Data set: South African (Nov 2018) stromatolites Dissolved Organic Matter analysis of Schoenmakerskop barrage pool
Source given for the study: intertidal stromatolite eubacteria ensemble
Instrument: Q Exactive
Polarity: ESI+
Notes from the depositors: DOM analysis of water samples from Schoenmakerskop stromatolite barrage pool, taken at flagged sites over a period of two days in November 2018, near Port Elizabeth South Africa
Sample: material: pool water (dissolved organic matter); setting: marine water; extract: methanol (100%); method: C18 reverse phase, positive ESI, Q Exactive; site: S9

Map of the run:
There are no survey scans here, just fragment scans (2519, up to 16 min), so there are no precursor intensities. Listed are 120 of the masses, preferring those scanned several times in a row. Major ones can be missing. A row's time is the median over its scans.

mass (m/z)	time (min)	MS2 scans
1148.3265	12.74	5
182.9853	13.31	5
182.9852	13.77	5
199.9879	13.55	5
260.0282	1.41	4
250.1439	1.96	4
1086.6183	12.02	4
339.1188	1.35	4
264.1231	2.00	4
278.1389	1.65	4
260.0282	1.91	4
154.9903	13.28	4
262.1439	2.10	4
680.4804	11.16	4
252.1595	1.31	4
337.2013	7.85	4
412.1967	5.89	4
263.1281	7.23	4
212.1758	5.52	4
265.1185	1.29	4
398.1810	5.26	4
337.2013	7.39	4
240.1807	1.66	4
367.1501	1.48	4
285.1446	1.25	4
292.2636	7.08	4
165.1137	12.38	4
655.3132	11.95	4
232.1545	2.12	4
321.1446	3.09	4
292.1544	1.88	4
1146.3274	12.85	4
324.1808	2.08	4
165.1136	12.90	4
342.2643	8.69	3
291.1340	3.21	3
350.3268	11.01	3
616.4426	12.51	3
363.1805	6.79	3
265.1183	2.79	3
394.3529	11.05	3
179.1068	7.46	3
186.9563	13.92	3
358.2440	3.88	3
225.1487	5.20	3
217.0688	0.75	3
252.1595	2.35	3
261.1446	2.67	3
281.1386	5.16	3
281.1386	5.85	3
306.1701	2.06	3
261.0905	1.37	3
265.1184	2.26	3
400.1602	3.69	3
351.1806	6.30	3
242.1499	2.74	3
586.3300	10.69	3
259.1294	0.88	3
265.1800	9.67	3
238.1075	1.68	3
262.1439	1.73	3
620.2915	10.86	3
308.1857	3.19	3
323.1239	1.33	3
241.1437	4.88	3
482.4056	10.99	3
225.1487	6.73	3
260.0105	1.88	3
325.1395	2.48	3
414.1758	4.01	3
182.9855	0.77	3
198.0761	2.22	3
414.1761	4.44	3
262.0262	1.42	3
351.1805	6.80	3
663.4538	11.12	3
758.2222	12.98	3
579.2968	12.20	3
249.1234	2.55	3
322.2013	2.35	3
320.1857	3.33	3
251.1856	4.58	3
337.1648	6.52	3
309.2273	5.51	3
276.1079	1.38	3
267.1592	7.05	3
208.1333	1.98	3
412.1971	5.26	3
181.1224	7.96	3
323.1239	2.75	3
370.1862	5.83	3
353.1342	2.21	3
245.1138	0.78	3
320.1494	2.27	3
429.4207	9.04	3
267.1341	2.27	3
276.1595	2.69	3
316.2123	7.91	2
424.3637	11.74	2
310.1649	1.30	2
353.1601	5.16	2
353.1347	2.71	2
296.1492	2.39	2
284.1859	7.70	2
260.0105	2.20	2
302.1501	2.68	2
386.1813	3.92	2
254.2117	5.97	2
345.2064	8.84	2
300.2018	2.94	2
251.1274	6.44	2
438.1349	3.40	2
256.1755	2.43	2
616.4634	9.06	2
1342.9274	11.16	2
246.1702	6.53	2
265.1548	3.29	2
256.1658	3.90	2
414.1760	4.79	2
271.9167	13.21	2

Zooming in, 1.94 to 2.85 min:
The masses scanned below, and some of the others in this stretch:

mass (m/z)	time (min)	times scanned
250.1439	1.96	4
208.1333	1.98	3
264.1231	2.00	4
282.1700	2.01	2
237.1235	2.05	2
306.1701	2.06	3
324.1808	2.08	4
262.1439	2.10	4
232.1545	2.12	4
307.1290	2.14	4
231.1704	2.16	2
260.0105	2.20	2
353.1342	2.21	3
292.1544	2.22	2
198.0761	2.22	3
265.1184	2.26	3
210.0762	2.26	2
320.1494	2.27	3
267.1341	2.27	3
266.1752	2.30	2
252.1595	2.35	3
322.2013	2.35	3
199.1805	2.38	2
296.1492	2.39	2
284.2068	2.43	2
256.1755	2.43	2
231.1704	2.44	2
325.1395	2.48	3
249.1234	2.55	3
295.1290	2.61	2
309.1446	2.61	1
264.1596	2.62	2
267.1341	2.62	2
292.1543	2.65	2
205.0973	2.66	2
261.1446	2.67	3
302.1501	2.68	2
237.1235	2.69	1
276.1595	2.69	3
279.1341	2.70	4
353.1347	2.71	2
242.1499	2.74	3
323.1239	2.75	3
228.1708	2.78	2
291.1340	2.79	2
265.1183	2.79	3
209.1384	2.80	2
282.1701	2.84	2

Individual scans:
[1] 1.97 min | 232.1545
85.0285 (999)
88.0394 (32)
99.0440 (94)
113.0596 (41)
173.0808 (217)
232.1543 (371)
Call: Lipid: CAR 4:0 (C11H21NO4, [M+H]+).
Peak assignments: 85.0285: C4H5O2+ | 99.0440: C5H7O2+ | 113.0596: C6H9O2+ | 173.0808: C8H13O4+ loss of C3H9N | 232.1543: C11H22NO4+ precursor

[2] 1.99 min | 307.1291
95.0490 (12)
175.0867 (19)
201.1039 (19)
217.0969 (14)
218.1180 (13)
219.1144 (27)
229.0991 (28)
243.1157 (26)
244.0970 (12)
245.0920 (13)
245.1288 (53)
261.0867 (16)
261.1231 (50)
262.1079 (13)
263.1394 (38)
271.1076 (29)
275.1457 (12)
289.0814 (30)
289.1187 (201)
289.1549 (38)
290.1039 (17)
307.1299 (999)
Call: Ion formula C15H19N2O5+; adduct and structure open.
Peak assignments: 95.0490: C6H7O+ | 175.0867: C10H11N2O+ | 217.0969: C12H13N2O2+ loss of C3H6O3 | 218.1180: C13H16NO2+ loss of C2H3NO3 | 244.0970: C14H14NO3+ loss of CH5NO2 | 245.0920: C13H13N2O3+ loss of C2H6O2 | 245.1288: C14H17N2O2+ loss of CH2O3 | 261.0867: C13H13N2O4+ loss of C2H6O | 261.1231: C14H17N2O3+ loss of CH2O2 | 262.1079: C14H16NO4+ loss of CH3NO | 263.1394: C14H19N2O3+ loss of CO2 | 271.1076: C15H15N2O3+ loss of 2 H2O | 289.1187: C15H17N2O4+ loss of H2O | 307.1299: C15H19N2O5+ precursor

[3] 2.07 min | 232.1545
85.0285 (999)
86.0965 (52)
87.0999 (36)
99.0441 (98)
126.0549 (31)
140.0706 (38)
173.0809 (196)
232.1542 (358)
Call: Lipid: CAR 4:0 (C11H21NO4, [M+H]+). The spectrum gives chain length, not branching or attachment site.
Peak assignments: 85.0285: C4H5O2+ | 86.0965: C5H12N+ | 99.0441: C5H7O2+ | 173.0809: C8H13O4+ loss of C3H9N | 232.1542: C11H22NO4+ precursor

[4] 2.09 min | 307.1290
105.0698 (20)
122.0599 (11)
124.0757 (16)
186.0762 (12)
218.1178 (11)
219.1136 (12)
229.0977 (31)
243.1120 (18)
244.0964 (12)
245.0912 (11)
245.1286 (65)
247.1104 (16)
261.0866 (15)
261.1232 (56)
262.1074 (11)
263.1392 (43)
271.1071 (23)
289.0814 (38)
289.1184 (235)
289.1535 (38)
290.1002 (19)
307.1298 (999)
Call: Ion formula C15H19N2O5+; adduct and structure open.
Peak assignments: 105.0698: C8H9+ | 122.0599: C7H8NO+ | 124.0757: C7H10NO+ | 186.0762: C8H12NO4+ | 218.1178: C13H16NO2+ loss of C2H3NO3 | 219.1136: C12H15N2O2+ loss of C3H4O3 | 229.0977: C13H13N2O2+ loss of C2H6O3 | 243.1120: C14H15N2O2+ loss of CH2O2 + H2O | 244.0964: C14H14NO3+ loss of CH5NO2 | 245.0912: C13H13N2O3+ loss of C2H6O2 | 245.1286: C14H17N2O2+ loss of CH2O3 | 261.0866: C13H13N2O4+ loss of C2H6O | 261.1232: C14H17N2O3+ loss of CH2O2 | 262.1074: C14H16NO4+ loss of CH3NO | 263.1392: C14H19N2O3+ loss of CO2 | 271.1071: C15H15N2O3+ loss of 2 H2O | 289.1184: C15H17N2O4+ loss of H2O | 307.1298: C15H19N2O5+ precursor

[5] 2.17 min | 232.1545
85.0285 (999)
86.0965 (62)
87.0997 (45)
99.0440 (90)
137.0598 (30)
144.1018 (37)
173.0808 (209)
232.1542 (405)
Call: Level 3: CAR 4:0 | C11H21NO4 | [M+H]+.
Peak assignments: 85.0285: C4H5O2+ | 86.0965: C5H12N+ | 99.0440: C5H7O2+ | 173.0808: C8H13O4+ loss of C3H9N | 232.1542: C11H22NO4+ precursor

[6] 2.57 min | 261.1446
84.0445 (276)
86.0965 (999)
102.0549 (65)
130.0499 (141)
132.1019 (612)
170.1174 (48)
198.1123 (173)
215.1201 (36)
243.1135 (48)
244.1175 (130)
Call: Neutral formula C11H20N2O5 ([M+H]+); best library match gamma-Glutamylleucine, SMILES CC(C)CC(NC(=O)CCC(N)C(=O)O)C(=O)O. No standard was run, so an isomer is possible.
Peak assignments: 84.0445: C4H6NO+ | 86.0965: C5H12N+ | 102.0549: C4H8NO2+ | 130.0499: C5H8NO3+ | 132.1019: C6H14NO2+ | 170.1174: C9H16NO2+ loss of C2H5NO3 | 198.1123: C10H16NO3+ loss of CH5NO2 | 244.1175: C11H18NO5+ loss of NH3

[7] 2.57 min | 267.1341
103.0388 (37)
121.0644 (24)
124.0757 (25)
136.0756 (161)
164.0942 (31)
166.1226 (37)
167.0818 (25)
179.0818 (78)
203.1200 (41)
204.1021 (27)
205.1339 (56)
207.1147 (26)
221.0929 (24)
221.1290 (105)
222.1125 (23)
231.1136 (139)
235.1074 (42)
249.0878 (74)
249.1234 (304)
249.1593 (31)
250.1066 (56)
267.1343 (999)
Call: Likely formula C13H18N2O4 ([M+H]+, ion C13H19N2O4+).
Peak assignments: 103.0388: C4H7O3+ | 121.0644: C8H9O+ | 124.0757: C7H10NO+ | 136.0756: C8H10NO+ | 164.0942: C9H12N2O+• | 166.1226: C10H16NO+ | 167.0818: C8H11N2O2+ | 179.0818: C9H11N2O2+ loss of C4H8O2 | 204.1021: C12H14NO2+ loss of CH5NO2 | 205.1339: C12H17N2O+ loss of CH2O3 | 221.0929: C11H13N2O3+ loss of C2H6O | 221.1290: C12H17N2O2+ loss of CH2O2 | 222.1125: C12H16NO3+ loss of CH3NO | 231.1136: C13H15N2O2+ loss of 2 H2O | 235.1074: C12H15N2O3+ loss of CH4O | 249.1234: C13H17N2O3+ loss of H2O | 250.1066: C13H16NO4+ loss of NH3 | 267.1343: C13H19N2O4+ precursor

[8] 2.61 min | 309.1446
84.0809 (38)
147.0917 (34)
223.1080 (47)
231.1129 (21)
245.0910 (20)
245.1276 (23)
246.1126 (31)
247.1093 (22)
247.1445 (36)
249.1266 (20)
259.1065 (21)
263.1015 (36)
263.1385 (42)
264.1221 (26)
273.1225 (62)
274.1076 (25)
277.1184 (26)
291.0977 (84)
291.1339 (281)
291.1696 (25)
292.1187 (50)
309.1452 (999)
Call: Ion formula C15H21N2O5+; adduct and structure open.
Peak assignments: 84.0809: C5H10N+ | 147.0917: C9H11N2+ | 223.1080: C11H15N2O3+ loss of C4H6O2 | 231.1129: C13H15N2O2+ loss of C2H6O3 | 245.1276: C14H17N2O2+ loss of CH2O2 + H2O | 246.1126: C14H16NO3+ loss of CH5NO2 | 247.1445: C14H19N2O2+ loss of CH2O3 | 263.1385: C14H19N2O3+ loss of CH2O2 | 264.1221: C14H18NO4+ loss of CH3NO | 273.1225: C15H17N2O3+ loss of 2 H2O | 274.1076: C15H16NO4+ loss of H2O + NH3 | 277.1184: C14H17N2O4+ loss of CH4O | 291.1339: C15H19N2O4+ loss of H2O | 292.1187: C15H18NO5+ loss of NH3 | 309.1452: C15H21N2O5+ precursor

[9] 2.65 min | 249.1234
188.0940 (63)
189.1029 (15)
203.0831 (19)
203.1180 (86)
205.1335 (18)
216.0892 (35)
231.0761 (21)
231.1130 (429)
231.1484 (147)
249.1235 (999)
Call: Appears at about the same time as scan 7, and the two masses fit one molecule, C13H18N2O4, as [M+H]+ there and [M+H-H2O]+ here. So this ion is probably C13H17N2O3+.
Peak assignments: 188.0940: C11H12N2O+• | 203.1180: C12H15N2O+ loss of CH2O2 | 205.1335: C12H17N2O+ loss of CO2 | 231.1130: C13H15N2O2+ loss of H2O | 249.1235: C13H17N2O3+ precursor

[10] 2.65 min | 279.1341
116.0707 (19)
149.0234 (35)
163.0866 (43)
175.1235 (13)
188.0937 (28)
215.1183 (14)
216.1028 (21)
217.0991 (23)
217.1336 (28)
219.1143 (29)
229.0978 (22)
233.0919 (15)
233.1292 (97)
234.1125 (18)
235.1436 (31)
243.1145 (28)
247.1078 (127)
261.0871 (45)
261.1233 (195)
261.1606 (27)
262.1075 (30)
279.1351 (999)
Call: Ion formula C14H19N2O4+; adduct and structure open.
Peak assignments: 116.0707: C5H10NO2+ | 149.0234: C8H5O3+ | 163.0866: C9H11N2O+ | 175.1235: C11H15N2+ | 188.0937: C11H12N2O+• | 215.1183: C13H15N2O+ loss of CH2O2 + H2O | 216.1028: C13H14NO2+ loss of CH5NO2 | 217.1336: C13H17N2O+ loss of CH2O3 | 229.0978: C13H13N2O2+ | 233.0919: C12H13N2O3+ loss of C2H6O | 233.1292: C13H17N2O2+ loss of CH2O2 | 234.1125: C13H16NO3+ loss of CH3NO | 235.1436: C13H19N2O2+ loss of CO2 | 247.1078: C13H15N2O3+ loss of CH4O | 261.1233: C14H17N2O3+ loss of H2O | 262.1075: C14H16NO4+ loss of NH3 | 279.1351: C14H19N2O4+ precursor

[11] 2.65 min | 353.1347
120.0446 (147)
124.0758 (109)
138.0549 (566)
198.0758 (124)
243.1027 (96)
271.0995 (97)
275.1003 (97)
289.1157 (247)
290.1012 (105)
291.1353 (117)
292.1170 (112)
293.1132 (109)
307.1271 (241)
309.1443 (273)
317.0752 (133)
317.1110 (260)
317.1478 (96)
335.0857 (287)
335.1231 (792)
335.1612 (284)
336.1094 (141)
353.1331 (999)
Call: Ion formula C16H21N2O7+; adduct and structure open.
Peak assignments: 120.0446: C7H6NO+ | 124.0758: C7H10NO+ | 138.0549: C7H8NO2+ | 198.0758: C9H12NO4+ | 275.1003: C11H17NO7+• | 289.1157: C12H19NO7+• | 292.1170: C15H18NO5+ loss of CH3NO2 | 293.1132: C14H17N2O5+ loss of C2H4O2 | 309.1443: C15H21N2O5+ loss of CO2 | 335.1231: C16H19N2O6+ loss of H2O | 353.1331: C16H21N2O7+ precursor

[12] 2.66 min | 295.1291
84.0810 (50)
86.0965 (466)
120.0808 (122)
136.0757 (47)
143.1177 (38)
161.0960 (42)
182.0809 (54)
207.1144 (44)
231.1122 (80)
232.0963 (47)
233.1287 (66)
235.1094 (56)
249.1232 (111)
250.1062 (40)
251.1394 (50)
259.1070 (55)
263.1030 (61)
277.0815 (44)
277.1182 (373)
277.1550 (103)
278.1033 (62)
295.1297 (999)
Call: Likely formula C14H18N2O5 ([M+H]+, ion C14H19N2O5+).
Peak assignments: 84.0810: C5H10N+ | 86.0965: C5H12N+ | 120.0808: C8H10N+ | 136.0757: C8H10NO+ | 143.1177: C7H15N2O+ | 161.0960: C11H13O+ | 182.0809: C9H12NO3+ | 231.1122: C13H15N2O2+ loss of CH2O2 + H2O | 232.0963: C13H14NO3+ loss of CH5NO2 | 233.1287: C13H17N2O2+ loss of CH2O3 | 249.1232: C13H17N2O3+ loss of CH2O2 | 251.1394: C13H19N2O3+ loss of CO2 | 259.1070: C14H15N2O3+ loss of 2 H2O | 263.1030: C13H15N2O4+ loss of CH4O | 277.1182: C14H17N2O4+ loss of H2O | 295.1297: C14H19N2O5+ precursor

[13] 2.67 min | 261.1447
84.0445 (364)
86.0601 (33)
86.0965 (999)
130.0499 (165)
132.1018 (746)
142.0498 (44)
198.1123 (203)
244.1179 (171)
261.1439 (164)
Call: Neutral formula C11H20N2O5 ([M+H]+); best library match gamma-Glutamylleucine, SMILES C(=O)(O)C(CC(C)C)NC(=O)CCC(N)C(=O)O. No standard was run, so an isomer is possible.
Peak assignments: 84.0445: C4H6NO+ | 86.0601: C4H8NO+ | 86.0965: C5H12N+ | 130.0499: C5H8NO3+ | 132.1018: C6H14NO2+ | 142.0498: C6H8NO3+ | 198.1123: C10H16NO3+ loss of CH5NO2 | 244.1179: C11H18NO5+ loss of NH3 | 261.1439: C11H21N2O5+ precursor

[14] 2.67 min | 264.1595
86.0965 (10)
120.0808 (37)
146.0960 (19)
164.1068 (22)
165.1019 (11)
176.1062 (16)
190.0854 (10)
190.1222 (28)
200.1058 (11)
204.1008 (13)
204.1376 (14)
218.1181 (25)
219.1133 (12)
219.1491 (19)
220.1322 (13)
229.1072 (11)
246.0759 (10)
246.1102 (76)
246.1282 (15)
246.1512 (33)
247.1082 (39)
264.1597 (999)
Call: Likely formula C15H21NO3 ([M+H]+, ion C15H22NO3+).

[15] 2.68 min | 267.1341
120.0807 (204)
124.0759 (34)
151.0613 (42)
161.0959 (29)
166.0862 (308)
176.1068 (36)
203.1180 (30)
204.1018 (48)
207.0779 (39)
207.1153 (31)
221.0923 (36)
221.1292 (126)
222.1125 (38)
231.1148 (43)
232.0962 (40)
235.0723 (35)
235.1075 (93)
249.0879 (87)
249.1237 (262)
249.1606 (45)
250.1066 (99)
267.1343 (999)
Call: Likely formula C13H18N2O4 ([M+H]+, ion C13H19N2O4+).
Peak assignments: 120.0807: C8H10N+ | 124.0759: C7H10NO+ | 161.0959: C11H13O+ | 166.0862: C9H12NO2+ | 176.1068: C11H14NO+ loss of C2H5NO3 | 203.1180: C12H15N2O+ loss of CH2O2 + H2O | 204.1018: C12H14NO2+ loss of CH5NO2 | 221.0923: C11H13N2O3+ loss of C2H6O | 221.1292: C12H17N2O2+ loss of CH2O2 | 222.1125: C12H16NO3+ loss of CH3NO | 232.0962: C13H14NO3+ loss of H2O + NH3 | 235.1075: C12H15N2O3+ loss of CH4O | 249.1237: C13H17N2O3+ loss of H2O | 250.1066: C13H16NO4+ loss of NH3 | 267.1343: C13H19N2O4+ precursor

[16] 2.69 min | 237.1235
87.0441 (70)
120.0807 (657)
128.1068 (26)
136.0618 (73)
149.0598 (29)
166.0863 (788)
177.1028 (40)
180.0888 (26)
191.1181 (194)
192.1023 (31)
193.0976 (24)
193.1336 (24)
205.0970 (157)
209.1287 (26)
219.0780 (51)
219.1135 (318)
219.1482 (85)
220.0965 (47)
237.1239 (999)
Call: Ion formula C12H17N2O3+; adduct and structure open.
Peak assignments: 87.0441: C4H7O2+ | 120.0807: C8H10N+ | 166.0863: C9H12NO2+ loss of C3H5NO | 177.1028: C10H13N2O+ loss of C2H4O2 | 191.1181: C11H15N2O+ loss of CH2O2 | 205.0970: C11H13N2O2+ loss of CH4O | 219.1135: C12H15N2O2+ loss of H2O | 220.0965: C12H14NO3+ loss of NH3 | 237.1239: C12H17N2O3+ precursor

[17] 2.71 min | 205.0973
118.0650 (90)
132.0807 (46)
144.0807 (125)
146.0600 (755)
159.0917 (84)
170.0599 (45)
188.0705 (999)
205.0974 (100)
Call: Tryptophan, C11H12N2O2, [M+H]+, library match (level 2). SMILES NC(Cc1c[nH]c2ccccc12)C(=O)O Could also be O=C(O)CNCc1c[nH]c2ccccc12.
Peak assignments: 118.0650: C8H8N+ loss of C3H5NO2 | 132.0807: C9H10N+ loss of C2H3NO2 | 144.0807: C10H10N+ loss of CH3NO2 | 146.0600: C9H8NO+ loss of C2H5NO | 159.0917: C10H11N2+ loss of CH2O2 | 170.0599: C11H8NO+ loss of H2O + NH3 | 188.0705: C11H10NO2+ loss of NH3 | 205.0974: C11H13N2O2+ precursor

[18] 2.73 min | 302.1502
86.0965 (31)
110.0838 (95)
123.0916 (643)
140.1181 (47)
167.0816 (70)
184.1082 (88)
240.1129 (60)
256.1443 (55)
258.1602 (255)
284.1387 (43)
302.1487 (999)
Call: Likely formula C16H19N3O3 ([M+H]+, ion C16H20N3O3+).
Peak assignments: 86.0965: C5H12N+ | 123.0916: C7H11N2+ | 140.1181: C7H14N3+ | 167.0816: C8H11N2O2+ | 184.1082: C8H14N3O2+ | 240.1129: C14H14N3O+ loss of C2H6O2 | 256.1443: C15H18N3O+ loss of CH2O2 | 258.1602: C15H20N3O+ loss of CO2 | 284.1387: C16H18N3O2+ loss of H2O | 302.1487: C16H20N3O3+ precursor

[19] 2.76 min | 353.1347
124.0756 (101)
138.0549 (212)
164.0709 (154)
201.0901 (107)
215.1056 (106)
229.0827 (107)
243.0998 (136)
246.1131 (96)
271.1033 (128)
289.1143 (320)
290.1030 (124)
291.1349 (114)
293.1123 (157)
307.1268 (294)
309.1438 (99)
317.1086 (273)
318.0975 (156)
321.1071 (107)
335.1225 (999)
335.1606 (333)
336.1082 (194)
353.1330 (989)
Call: Tentative composition C16H21N2O7+.

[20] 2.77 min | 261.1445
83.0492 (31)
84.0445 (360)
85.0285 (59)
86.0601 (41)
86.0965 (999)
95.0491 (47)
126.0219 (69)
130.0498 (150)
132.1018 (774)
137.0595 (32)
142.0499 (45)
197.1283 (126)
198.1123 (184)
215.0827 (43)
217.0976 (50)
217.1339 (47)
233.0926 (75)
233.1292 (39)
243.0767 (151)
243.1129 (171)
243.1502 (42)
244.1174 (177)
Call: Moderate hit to gamma-Glutamylleucine, CC(C)CC(NC(=O)CCC(N)C(=O)O)C(=O)O; C11H20N2O5 as [M+H]+. The formula is firmer than the structure.
Peak assignments: 84.0445: C4H6NO+ | 86.0601: C4H8NO+ | 86.0965: C5H12N+ | 130.0498: C5H8NO3+ | 132.1018: C6H14NO2+ | 142.0499: C6H8NO3+ | 198.1123: C10H16NO3+ loss of CH5NO2 | 244.1174: C11H18NO5+ loss of NH3

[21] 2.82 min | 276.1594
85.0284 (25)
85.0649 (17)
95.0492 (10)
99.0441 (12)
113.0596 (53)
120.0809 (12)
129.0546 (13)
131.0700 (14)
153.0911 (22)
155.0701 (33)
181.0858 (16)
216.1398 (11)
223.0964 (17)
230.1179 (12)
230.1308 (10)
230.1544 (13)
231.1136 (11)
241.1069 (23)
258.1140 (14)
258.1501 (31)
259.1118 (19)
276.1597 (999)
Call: Ion formula C16H22NO3+; adduct and structure open.
Peak assignments: 85.0284: C4H5O2+ | 85.0649: C5H9O+ | 95.0492: C6H7O+ | 99.0441: C5H7O2+ | 113.0596: C6H9O2+ | 120.0809: C8H10N+ | 129.0546: C6H9O3+ | 131.0700: C6H11O3+ | 153.0911: C9H13O2+ | 155.0701: C8H11O3+ | 181.0858: C10H13O3+ loss of C6H9N | 230.1179: C14H16NO2+ loss of C2H6O | 230.1308: C15H18O2+• | 230.1544: C15H20NO+ loss of CH2O2 | 276.1597: C16H22NO3+ precursor

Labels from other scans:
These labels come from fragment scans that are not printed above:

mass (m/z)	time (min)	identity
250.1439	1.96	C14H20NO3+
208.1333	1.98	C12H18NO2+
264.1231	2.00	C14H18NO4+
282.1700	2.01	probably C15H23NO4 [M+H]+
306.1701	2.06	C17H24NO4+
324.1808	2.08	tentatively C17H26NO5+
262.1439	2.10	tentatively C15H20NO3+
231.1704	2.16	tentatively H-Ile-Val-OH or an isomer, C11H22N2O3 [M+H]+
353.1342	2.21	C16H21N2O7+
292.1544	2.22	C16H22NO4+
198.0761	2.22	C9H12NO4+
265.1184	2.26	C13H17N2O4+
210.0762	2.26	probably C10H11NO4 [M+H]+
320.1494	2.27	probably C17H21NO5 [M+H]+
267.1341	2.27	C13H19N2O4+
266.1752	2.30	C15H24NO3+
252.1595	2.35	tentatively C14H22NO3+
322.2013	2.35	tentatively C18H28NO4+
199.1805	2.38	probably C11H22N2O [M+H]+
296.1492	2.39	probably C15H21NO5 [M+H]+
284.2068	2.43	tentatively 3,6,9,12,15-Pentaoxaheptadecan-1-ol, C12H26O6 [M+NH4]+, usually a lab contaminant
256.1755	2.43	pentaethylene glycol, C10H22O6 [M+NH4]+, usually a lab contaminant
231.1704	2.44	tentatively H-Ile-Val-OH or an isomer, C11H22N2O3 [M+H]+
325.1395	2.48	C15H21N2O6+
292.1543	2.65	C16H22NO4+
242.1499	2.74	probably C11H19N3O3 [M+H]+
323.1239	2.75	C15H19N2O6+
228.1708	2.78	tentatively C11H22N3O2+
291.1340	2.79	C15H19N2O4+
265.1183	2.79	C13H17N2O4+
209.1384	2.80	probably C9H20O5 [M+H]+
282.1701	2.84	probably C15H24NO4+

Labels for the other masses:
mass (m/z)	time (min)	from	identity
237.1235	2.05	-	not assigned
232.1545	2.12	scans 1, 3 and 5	CAR 4:0, C11H21NO4 [M+H]+
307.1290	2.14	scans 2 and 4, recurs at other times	C15H19N2O5+ (perhaps background, or a peak's tail)
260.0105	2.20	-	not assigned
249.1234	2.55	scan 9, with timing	probably [M+H-H2O]+ of the molecule that gives 267.1341 (C13H18N2O4)
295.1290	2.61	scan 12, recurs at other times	probably C14H18N2O5 [M+H]+ (perhaps background, or a peak's tail)
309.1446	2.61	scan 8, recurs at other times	C15H21N2O5+ (perhaps background, or a peak's tail)
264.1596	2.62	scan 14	probably C15H21NO3 [M+H]+
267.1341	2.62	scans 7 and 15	probably C13H18N2O4 [M+H]+
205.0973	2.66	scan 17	putatively Tryptophan or an isomer, C11H12N2O2 [M+H]+
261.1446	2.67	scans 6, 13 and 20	putatively gamma-Glutamylleucine or an isomer, C11H20N2O5 [M+H]+
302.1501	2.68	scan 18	probably C16H19N3O3 [M+H]+
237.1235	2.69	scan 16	C12H17N2O3+
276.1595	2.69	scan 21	C16H22NO3+
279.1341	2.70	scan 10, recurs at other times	C14H19N2O4+ (perhaps background, or a peak's tail)
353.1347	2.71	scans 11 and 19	C16H21N2O7+

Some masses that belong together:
- At 2.62 min, 2 masses probably come from one molecule, C13H18N2O4: 267.1341 [M+H]+ and 249.1234 [M+H-H2O]+.